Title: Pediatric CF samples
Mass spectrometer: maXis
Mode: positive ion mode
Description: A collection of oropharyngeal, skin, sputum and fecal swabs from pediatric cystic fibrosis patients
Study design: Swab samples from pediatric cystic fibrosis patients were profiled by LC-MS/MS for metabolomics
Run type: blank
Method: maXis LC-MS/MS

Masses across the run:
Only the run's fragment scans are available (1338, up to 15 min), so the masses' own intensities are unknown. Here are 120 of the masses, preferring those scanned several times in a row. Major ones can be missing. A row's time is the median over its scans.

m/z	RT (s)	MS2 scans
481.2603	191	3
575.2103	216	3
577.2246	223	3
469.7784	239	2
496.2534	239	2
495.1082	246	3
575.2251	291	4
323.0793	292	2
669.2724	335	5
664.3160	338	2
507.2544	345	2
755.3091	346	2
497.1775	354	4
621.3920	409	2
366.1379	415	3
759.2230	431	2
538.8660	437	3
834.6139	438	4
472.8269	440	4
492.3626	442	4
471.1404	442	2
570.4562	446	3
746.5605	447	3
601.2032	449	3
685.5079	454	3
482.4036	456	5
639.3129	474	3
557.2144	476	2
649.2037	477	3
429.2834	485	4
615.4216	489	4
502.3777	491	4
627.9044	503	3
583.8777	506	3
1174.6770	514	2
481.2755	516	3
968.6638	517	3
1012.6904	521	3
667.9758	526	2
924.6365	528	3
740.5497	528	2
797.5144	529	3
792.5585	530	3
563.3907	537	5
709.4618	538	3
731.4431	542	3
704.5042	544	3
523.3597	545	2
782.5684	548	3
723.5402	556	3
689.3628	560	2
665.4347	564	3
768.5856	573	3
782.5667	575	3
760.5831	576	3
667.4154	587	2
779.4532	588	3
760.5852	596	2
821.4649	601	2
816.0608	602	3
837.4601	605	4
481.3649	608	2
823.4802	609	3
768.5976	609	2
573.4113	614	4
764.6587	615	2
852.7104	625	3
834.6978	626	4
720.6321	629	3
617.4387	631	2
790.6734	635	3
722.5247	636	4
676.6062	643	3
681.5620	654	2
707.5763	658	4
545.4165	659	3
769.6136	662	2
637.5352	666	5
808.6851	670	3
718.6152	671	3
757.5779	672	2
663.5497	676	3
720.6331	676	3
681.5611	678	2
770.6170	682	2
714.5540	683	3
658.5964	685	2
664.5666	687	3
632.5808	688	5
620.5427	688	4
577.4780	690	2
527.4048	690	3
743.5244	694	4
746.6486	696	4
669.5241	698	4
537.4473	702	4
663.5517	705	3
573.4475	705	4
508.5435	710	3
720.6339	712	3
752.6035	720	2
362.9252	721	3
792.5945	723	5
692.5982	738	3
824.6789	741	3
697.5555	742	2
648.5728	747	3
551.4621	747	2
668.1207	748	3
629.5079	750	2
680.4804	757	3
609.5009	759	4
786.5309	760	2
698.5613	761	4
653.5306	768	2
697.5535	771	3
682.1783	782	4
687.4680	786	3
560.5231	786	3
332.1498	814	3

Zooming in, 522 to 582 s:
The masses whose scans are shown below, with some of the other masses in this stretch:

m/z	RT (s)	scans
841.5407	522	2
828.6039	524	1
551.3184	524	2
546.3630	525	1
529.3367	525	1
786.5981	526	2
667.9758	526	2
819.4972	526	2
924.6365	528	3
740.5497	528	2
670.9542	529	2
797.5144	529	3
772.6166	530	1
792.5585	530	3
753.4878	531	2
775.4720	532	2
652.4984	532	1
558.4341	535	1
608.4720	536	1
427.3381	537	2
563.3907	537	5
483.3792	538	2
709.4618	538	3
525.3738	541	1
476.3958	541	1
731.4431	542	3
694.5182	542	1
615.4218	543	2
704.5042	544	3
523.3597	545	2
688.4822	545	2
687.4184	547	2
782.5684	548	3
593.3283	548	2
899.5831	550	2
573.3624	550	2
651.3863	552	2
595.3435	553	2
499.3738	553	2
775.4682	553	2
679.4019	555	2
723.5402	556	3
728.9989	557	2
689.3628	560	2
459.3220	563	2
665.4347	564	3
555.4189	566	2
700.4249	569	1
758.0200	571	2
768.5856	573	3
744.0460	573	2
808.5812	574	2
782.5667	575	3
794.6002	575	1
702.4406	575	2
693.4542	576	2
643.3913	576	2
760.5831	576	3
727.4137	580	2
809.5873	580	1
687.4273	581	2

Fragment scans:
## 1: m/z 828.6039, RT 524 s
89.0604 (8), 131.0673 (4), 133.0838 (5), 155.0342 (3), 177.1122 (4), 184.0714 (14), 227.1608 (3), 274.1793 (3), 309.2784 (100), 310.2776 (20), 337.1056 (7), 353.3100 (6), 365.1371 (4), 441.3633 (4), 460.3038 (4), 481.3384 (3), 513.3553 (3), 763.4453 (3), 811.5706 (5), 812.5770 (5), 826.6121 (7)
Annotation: Likely formula C42H82O14 ([M+NH4]+, ion C42H86NO14+). A better scan would help confirm this. Estimated probability 0.81.
Chance of each structure for C42H82O14 [M+NH4]+: 0.46 CCCCCCCCC=CCCCCCCCC(=O)OCCOCCOCCOCCOCCOCCOCCOCCOCCOCCOCCOCCO; 0.04 CCCCCCCCC=CCCCCCCCC(=O)C(O)COCCOCCOCCOCCOCCOCCOCCOCCOCCOCCOCCO; 0.50 not listed
Peak formulas, by exact mass: 309.2784 C20H37O2+; 177.1122 C8H17O4+; 89.0604 C4H9O2+

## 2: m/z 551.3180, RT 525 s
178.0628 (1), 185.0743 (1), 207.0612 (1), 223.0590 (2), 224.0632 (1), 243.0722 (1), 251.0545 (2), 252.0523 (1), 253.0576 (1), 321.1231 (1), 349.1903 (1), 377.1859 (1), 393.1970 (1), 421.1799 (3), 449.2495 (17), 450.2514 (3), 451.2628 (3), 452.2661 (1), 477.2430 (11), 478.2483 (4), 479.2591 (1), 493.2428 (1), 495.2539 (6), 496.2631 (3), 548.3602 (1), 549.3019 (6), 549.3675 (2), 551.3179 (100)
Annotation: Likely formula C28H48O9 ([M+Na]+, ion C28H48NaO9+). This ion alone may not settle the call. Estimated probability 0.82.
Peak formulas, by exact mass: 551.3179 precursor; 496.2631 C24H41NaO9+•; 495.2539 C24H40NaO9+ loss of C4H8; 479.2591 C24H40NaO8+ loss of C4H8O; 477.2430 C24H38NaO8+ loss of C4H10O; 449.2495 C23H38NaO7+; 421.1799 C20H30NaO8+; 251.0545 C12H11O6+; 223.0590 C11H11O5+; 207.0612 C9H12NaO4+

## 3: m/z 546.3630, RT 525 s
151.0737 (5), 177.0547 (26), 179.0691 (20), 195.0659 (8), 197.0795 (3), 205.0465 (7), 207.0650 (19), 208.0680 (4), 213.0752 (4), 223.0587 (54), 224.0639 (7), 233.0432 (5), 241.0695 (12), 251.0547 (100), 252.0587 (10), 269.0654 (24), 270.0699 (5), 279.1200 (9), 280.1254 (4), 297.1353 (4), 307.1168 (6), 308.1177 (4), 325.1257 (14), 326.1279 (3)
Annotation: Comes out with scan 2, and the two masses fit one molecule, C28H48O9, as [M+Na]+ there and [M+NH4]+ here. That would make the ion C28H52NO9+.
Peak formulas, by exact mass: 269.0654 C12H13O7+; 251.0547 C12H11O6+; 241.0695 C11H13O6+; 233.0432 C12H9O5+; 223.0587 C11H11O5+; 213.0752 C10H13O5+; 207.0650 C11H11O4+; 179.0691 C10H11O3+; 177.0547 C10H9O3+

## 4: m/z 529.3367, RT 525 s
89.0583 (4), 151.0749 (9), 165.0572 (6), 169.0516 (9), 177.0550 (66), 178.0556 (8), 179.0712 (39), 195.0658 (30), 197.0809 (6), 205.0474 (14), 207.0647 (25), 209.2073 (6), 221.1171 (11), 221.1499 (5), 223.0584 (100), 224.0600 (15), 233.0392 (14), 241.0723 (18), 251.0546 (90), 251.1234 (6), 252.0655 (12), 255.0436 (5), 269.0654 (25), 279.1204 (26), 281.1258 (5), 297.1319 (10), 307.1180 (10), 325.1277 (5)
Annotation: Appears at about the same time as scan 2, and together they fit one molecule, C28H48O9, as [M+Na]+ there and [M+H]+ here. The ion is then C28H49O9+.
Peak formulas, by exact mass: 297.1319 C15H21O6+; 279.1204 C15H19O5+; 269.0654 C12H13O7+; 251.0546 C12H11O6+; 223.0584 C11H11O5+; 221.1171 C13H17O3+; 207.0647 C11H11O4+; 197.0809 C10H13O4+; 177.0550 C10H9O3+; 151.0749 C9H11O2+

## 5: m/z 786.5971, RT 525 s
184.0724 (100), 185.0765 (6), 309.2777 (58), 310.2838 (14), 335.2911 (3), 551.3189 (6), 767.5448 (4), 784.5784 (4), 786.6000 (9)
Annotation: Fragments are those of a phosphatidylcholine. Mass fits PC 36:2, C44H84NO8P, as [M+H]+.
Peak formulas, by exact mass: 786.6000 precursor; 309.2777 C20H37O2+; 184.0724 C5H15NO4P+

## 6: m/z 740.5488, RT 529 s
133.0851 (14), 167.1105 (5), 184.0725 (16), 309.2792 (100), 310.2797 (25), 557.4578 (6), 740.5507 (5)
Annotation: Likely formula C38H74O12 ([M+NH4]+, ion C38H78NO12+). A better scan would help confirm this. Estimated probability 0.93.
Chance of each structure for C38H74O12 [M+NH4]+: 0.20 CCCCCCCCC=CCCCCCCCC(=O)OCCOCCOCCOCCOCCOCCOCCOCCOCCOCCO (in silico); 0.80 not listed
Peak formulas, by exact mass: 740.5507 precursor; 309.2792 C20H37O2+; 133.0851 C6H13O3+

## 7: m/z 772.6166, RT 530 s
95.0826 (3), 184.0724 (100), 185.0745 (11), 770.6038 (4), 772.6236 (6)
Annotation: ether phosphatidylcholine; PC O-36:2; C44H86NO7P; [M+H]+.
Peak formulas, by exact mass: 772.6236 precursor; 184.0724 C5H15NO4P+

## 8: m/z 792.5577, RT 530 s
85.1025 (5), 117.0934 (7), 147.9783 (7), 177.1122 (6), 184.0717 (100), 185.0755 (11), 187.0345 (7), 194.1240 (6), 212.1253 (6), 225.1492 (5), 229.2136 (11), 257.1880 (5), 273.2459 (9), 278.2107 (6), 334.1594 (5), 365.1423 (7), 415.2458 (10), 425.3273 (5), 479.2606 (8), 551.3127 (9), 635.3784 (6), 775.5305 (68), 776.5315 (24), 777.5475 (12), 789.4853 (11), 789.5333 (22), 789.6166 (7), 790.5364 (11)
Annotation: Precursor loses NH3 to 775.5305.

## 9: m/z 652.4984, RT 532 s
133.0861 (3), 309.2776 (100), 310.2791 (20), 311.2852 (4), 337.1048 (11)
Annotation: [M+NH4]+ of C34H66O10; a weak lead is CCCCCCCCC=CCCCCCCCC(=O)OCCOCCOCCOCCOCCOCCOCCOCCO or something close to it. Estimated probability 0.59.
Peak formulas, by exact mass: 309.2776 C20H37O2+

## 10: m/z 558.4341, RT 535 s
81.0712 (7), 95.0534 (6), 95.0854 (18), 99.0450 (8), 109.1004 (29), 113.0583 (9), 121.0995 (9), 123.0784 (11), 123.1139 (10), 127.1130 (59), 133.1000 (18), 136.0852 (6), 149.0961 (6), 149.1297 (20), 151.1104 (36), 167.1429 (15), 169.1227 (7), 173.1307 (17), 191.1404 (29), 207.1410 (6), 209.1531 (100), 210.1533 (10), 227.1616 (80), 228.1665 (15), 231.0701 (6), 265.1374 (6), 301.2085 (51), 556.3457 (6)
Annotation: Best ion formula, uncertain: C31H60NO7+. A better scan would help confirm this.

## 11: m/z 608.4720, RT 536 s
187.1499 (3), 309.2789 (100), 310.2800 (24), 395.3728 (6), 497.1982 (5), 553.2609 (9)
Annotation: Likely formula C32H62O9 ([M+NH4]+, ion C32H66NO9+). A better scan would help confirm this. Estimated probability 0.92.
Chance of each structure for C32H62O9 [M+NH4]+: 0.17 CCCCCCCCC=CCCCCCCCC(=O)OCCOCCOCCOCCOCCOCCOCCO (in silico); 0.83 not listed
Peak formulas, by exact mass: 309.2789 C20H37O2+

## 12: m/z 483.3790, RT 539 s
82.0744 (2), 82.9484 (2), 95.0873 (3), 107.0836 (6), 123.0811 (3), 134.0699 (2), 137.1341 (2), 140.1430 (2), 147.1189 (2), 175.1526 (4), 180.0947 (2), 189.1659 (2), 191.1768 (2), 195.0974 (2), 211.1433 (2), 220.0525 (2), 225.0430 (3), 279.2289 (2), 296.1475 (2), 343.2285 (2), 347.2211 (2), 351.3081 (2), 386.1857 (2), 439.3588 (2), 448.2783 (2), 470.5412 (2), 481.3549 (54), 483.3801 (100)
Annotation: Best ion formula, uncertain: C30H52NaO3+. A better scan would help confirm this.

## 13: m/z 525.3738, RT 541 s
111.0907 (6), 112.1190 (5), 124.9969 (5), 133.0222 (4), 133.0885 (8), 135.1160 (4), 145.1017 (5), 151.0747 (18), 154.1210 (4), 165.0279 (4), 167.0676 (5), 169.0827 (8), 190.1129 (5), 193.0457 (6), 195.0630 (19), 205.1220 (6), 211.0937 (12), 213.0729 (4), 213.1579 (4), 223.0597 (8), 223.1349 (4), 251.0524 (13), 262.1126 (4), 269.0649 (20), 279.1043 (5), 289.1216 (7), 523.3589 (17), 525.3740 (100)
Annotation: Best ion formula, uncertain: C28H54NaO7+. This ion alone may not settle the call.

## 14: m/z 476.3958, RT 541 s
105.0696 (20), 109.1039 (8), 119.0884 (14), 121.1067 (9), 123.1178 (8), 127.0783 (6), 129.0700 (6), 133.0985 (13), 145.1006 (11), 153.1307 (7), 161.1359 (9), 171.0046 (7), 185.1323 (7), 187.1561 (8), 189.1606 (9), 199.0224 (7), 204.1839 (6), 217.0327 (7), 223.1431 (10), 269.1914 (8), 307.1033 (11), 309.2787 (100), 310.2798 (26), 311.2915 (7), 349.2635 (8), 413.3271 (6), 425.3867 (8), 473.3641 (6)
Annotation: Best ion formula, uncertain: C26H54NO6+. A better scan would help confirm this. Some main peaks are unassigned, so the spectrum may be mixed.

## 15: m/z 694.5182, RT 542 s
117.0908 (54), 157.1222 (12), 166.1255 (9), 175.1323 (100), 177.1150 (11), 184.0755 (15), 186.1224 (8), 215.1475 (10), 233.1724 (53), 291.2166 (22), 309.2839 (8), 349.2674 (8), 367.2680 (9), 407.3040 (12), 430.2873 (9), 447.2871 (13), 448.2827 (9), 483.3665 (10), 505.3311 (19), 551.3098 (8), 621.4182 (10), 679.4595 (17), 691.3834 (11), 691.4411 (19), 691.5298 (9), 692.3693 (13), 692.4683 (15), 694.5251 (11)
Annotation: Low-mass fragments fit 157.1222 C9H17O2+, 117.0908 C6H13O2+.

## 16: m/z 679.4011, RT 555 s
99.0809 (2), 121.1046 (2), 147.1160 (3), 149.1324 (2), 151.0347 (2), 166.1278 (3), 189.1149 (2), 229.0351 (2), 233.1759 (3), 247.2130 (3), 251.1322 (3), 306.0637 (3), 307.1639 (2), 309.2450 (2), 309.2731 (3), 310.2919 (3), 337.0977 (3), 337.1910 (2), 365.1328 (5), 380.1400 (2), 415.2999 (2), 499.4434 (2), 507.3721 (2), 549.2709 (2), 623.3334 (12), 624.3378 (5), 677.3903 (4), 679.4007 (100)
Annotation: Low-mass fragments fit 149.1324 C11H17+, 147.1160 C11H15+, 99.0809 C6H11O+.

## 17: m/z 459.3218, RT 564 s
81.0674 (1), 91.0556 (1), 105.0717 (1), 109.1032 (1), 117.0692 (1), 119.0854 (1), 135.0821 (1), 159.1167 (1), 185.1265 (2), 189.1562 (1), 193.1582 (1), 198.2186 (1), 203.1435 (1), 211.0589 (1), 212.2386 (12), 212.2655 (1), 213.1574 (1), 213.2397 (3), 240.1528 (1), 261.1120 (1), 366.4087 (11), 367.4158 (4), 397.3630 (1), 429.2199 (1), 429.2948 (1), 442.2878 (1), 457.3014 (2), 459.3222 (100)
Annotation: Best ion formula, uncertain: C27H43N2O4+. A better scan would help confirm this.

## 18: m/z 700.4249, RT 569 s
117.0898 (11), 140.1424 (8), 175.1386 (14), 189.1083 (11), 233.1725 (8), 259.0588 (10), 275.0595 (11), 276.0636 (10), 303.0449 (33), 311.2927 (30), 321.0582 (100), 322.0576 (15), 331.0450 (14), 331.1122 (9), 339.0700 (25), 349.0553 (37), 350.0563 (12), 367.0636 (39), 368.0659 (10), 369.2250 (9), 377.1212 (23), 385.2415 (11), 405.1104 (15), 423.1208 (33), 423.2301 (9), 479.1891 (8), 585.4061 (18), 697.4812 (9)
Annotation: Best ion formula, uncertain: C36H62NO12+. A better scan would help confirm this. Estimated probability 0.73.
Peak formulas, by exact mass: 385.2415 C17H37O9+; 377.1212 C19H21O8+; 369.2250 C20H33O6+; 367.0636 C16H15O10+; 349.0553 C16H13O9+; 339.0700 C15H15O9+; 331.1122 C25H15O+; 331.0450 C16H11O8+; 321.0582 C15H13O8+; 311.2927 C20H39O2+; 276.0636 C17H10NO3+; 275.0595 C7H15O11+; 259.0588 C14H11O5+; 117.0898 C6H13O2+

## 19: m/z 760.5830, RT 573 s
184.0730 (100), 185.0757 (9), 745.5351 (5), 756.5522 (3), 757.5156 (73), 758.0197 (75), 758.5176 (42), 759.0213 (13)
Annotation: Lipid: PC 34:1 (C42H82NO8P, [M+H]+).
Peak formulas, by exact mass: 184.0730 C5H15NO4P+

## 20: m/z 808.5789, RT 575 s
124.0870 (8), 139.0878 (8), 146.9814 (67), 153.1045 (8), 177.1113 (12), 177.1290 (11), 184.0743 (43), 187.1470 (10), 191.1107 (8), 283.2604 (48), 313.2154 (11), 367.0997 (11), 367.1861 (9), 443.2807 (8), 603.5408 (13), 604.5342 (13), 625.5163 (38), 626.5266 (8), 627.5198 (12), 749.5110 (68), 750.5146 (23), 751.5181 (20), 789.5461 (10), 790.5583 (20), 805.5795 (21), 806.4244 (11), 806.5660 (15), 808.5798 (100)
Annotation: Composition C44H84NNaO8P+; not identified further. Estimated probability 0.97. Class: Glycerophospholipids.
Peak formulas, by exact mass: 808.5798 precursor; 749.5110 C41H75NaO8P+ loss of C3H9N; 313.2154 C21H29O2+; 187.1470 C14H19+; 146.9814 C2H5NaO4P+

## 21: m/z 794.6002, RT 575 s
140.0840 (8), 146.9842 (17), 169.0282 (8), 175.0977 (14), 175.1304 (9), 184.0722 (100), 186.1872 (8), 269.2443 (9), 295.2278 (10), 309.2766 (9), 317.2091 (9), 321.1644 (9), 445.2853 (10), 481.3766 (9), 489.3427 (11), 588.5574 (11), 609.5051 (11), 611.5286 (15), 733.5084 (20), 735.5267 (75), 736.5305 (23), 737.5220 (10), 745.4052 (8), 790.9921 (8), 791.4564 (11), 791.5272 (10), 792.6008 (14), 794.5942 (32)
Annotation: A weak lead: PC O-38:5, C46H84NO7P, [M+H]+. A better scan would help confirm this. Estimated probability 0.69.
Peak formulas, by exact mass: 794.5942 precursor; 735.5267 C43H76O7P+ loss of C3H9N; 481.3766 C29H54O3P+; 321.1644 C25H21+; 317.2091 C20H29O3+; 309.2766 C20H37O2+; 184.0722 C5H15NO4P+; 175.0977 C11H13NO+•; 146.9842 C4H4O4P+

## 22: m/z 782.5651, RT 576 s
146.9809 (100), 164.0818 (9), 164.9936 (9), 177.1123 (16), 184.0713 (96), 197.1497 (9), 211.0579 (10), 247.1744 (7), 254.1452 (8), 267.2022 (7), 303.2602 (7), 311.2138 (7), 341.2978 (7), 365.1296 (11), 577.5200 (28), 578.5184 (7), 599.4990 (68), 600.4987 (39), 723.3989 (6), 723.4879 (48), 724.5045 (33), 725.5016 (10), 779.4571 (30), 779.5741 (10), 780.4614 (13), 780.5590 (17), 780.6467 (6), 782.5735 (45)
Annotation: Appears at about the same time as scan 19, and together they fit one molecule, C42H82NO8P, as [M+H]+ there and [M+Na]+ here. The ion is then C42H82NNaO8P+.
Peak formulas, by exact mass: 782.5735 precursor; 723.4879 C39H73NaO8P+ loss of C3H9N; 211.0579 C8H12NaO5+; 197.1497 C10H22NaO2+; 146.9809 C2H5NaO4P+

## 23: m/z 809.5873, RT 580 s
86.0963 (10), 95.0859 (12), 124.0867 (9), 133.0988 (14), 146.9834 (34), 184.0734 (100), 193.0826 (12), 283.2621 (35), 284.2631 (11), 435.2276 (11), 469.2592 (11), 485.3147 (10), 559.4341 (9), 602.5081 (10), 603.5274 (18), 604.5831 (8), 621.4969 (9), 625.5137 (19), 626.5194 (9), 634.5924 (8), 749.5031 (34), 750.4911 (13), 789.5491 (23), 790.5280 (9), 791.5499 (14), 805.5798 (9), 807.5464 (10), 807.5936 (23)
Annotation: Low-mass fragments fit 95.0859 C7H11+, 86.0963 C5H12N+.

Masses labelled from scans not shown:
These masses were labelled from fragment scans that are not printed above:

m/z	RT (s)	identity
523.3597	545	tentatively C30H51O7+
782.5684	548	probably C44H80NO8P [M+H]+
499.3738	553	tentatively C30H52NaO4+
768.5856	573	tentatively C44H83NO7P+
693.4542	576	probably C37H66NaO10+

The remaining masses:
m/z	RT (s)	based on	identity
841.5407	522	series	likely a PEG-type polymer or detergent, in a series 44.026 Da apart in neutral mass
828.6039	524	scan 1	probably C42H82O14 [M+NH4]+
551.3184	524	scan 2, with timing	probably [M+Na]+ of the molecule that gives 546.3630 (C28H48O9)
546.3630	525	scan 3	probably C28H48O9 [M+NH4]+
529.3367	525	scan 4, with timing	probably [M+H]+ of the molecule that gives 546.3630 (C28H48O9)
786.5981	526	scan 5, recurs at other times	PC 36:2, C44H84NO8P [M+H]+ (perhaps background, or a peak's tail)
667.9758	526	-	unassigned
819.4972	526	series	likely a PEG-type polymer or detergent, in a series 44.026 Da apart in neutral mass
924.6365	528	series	likely a PEG-type polymer or detergent, in a series 44.026 Da apart in neutral mass
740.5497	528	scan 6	probably C38H74O12 [M+NH4]+
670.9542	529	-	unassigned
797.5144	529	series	likely a PEG-type polymer or detergent, in a series 44.026 Da apart in neutral mass
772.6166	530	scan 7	PC O-36:2, C44H86NO7P [M+H]+
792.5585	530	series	likely a PEG-type polymer or detergent, in a series 44.026 Da apart in neutral mass
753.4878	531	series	likely a PEG-type polymer or detergent, in a series 44.026 Da apart in neutral mass
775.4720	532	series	likely a PEG-type polymer or detergent, in a series 44.026 Da apart in neutral mass
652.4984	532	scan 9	tentatively CCCCCCCCC=CCCCCCCCC(=O)OCCOCCOCCOCCOCCOCCOCCOCCO or an isomer, C34H66O10 [M+NH4]+, usually a lab contaminant
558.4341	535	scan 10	tentatively C31H60NO7+
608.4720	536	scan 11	probably C32H62O9 [M+NH4]+
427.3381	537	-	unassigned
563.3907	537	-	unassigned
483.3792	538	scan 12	tentatively C30H52NaO3+
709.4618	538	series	likely a PEG-type polymer or detergent, in a series 44.026 Da apart in neutral mass
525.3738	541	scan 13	tentatively C28H54NaO7+
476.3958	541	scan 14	tentatively C26H54NO6+ (the spectrum may be mixed)
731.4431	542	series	likely a PEG-type polymer or detergent, in a series 44.026 Da apart in neutral mass
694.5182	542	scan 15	unassigned
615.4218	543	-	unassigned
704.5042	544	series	likely a PEG-type polymer or detergent, in a series 44.026 Da apart in neutral mass
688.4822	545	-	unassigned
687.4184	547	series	likely a PEG-type polymer or detergent, in a series 44.026 Da apart in neutral mass
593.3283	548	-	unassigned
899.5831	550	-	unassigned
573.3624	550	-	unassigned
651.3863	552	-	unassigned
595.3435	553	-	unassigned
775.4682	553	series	likely a PEG-type polymer or detergent, in a series 44.026 Da apart in neutral mass
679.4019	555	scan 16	unassigned
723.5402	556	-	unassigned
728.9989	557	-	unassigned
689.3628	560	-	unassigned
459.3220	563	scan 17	tentatively C27H43N2O4+
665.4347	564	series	likely a PEG-type polymer or detergent, in a series 44.026 Da apart in neutral mass
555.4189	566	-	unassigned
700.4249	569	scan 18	tentatively C36H62NO12+
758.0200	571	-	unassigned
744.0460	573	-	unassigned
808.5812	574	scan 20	C44H84NNaO8P+
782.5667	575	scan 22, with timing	probably [M+Na]+ of the molecule that gives 760.5831 (PC 34:1)
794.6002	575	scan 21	tentatively PC O-38:5, C46H84NO7P [M+H]+
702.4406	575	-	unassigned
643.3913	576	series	likely a PEG-type polymer or detergent, in a series 44.026 Da apart in neutral mass
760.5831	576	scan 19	PC 34:1, C42H82NO8P [M+H]+
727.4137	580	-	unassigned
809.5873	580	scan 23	unassigned
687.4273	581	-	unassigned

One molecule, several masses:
- At 525 s, 3 masses probably come from one molecule, C28H48O9: 546.3630 [M+NH4]+, 529.3367 [M+H]+ and 551.3184 [M+Na]+.
- At 576 s, 2 masses probably come from one molecule, PC 34:1 (C42H82NO8P): 760.5831 [M+H]+ and 782.5667 [M+Na]+.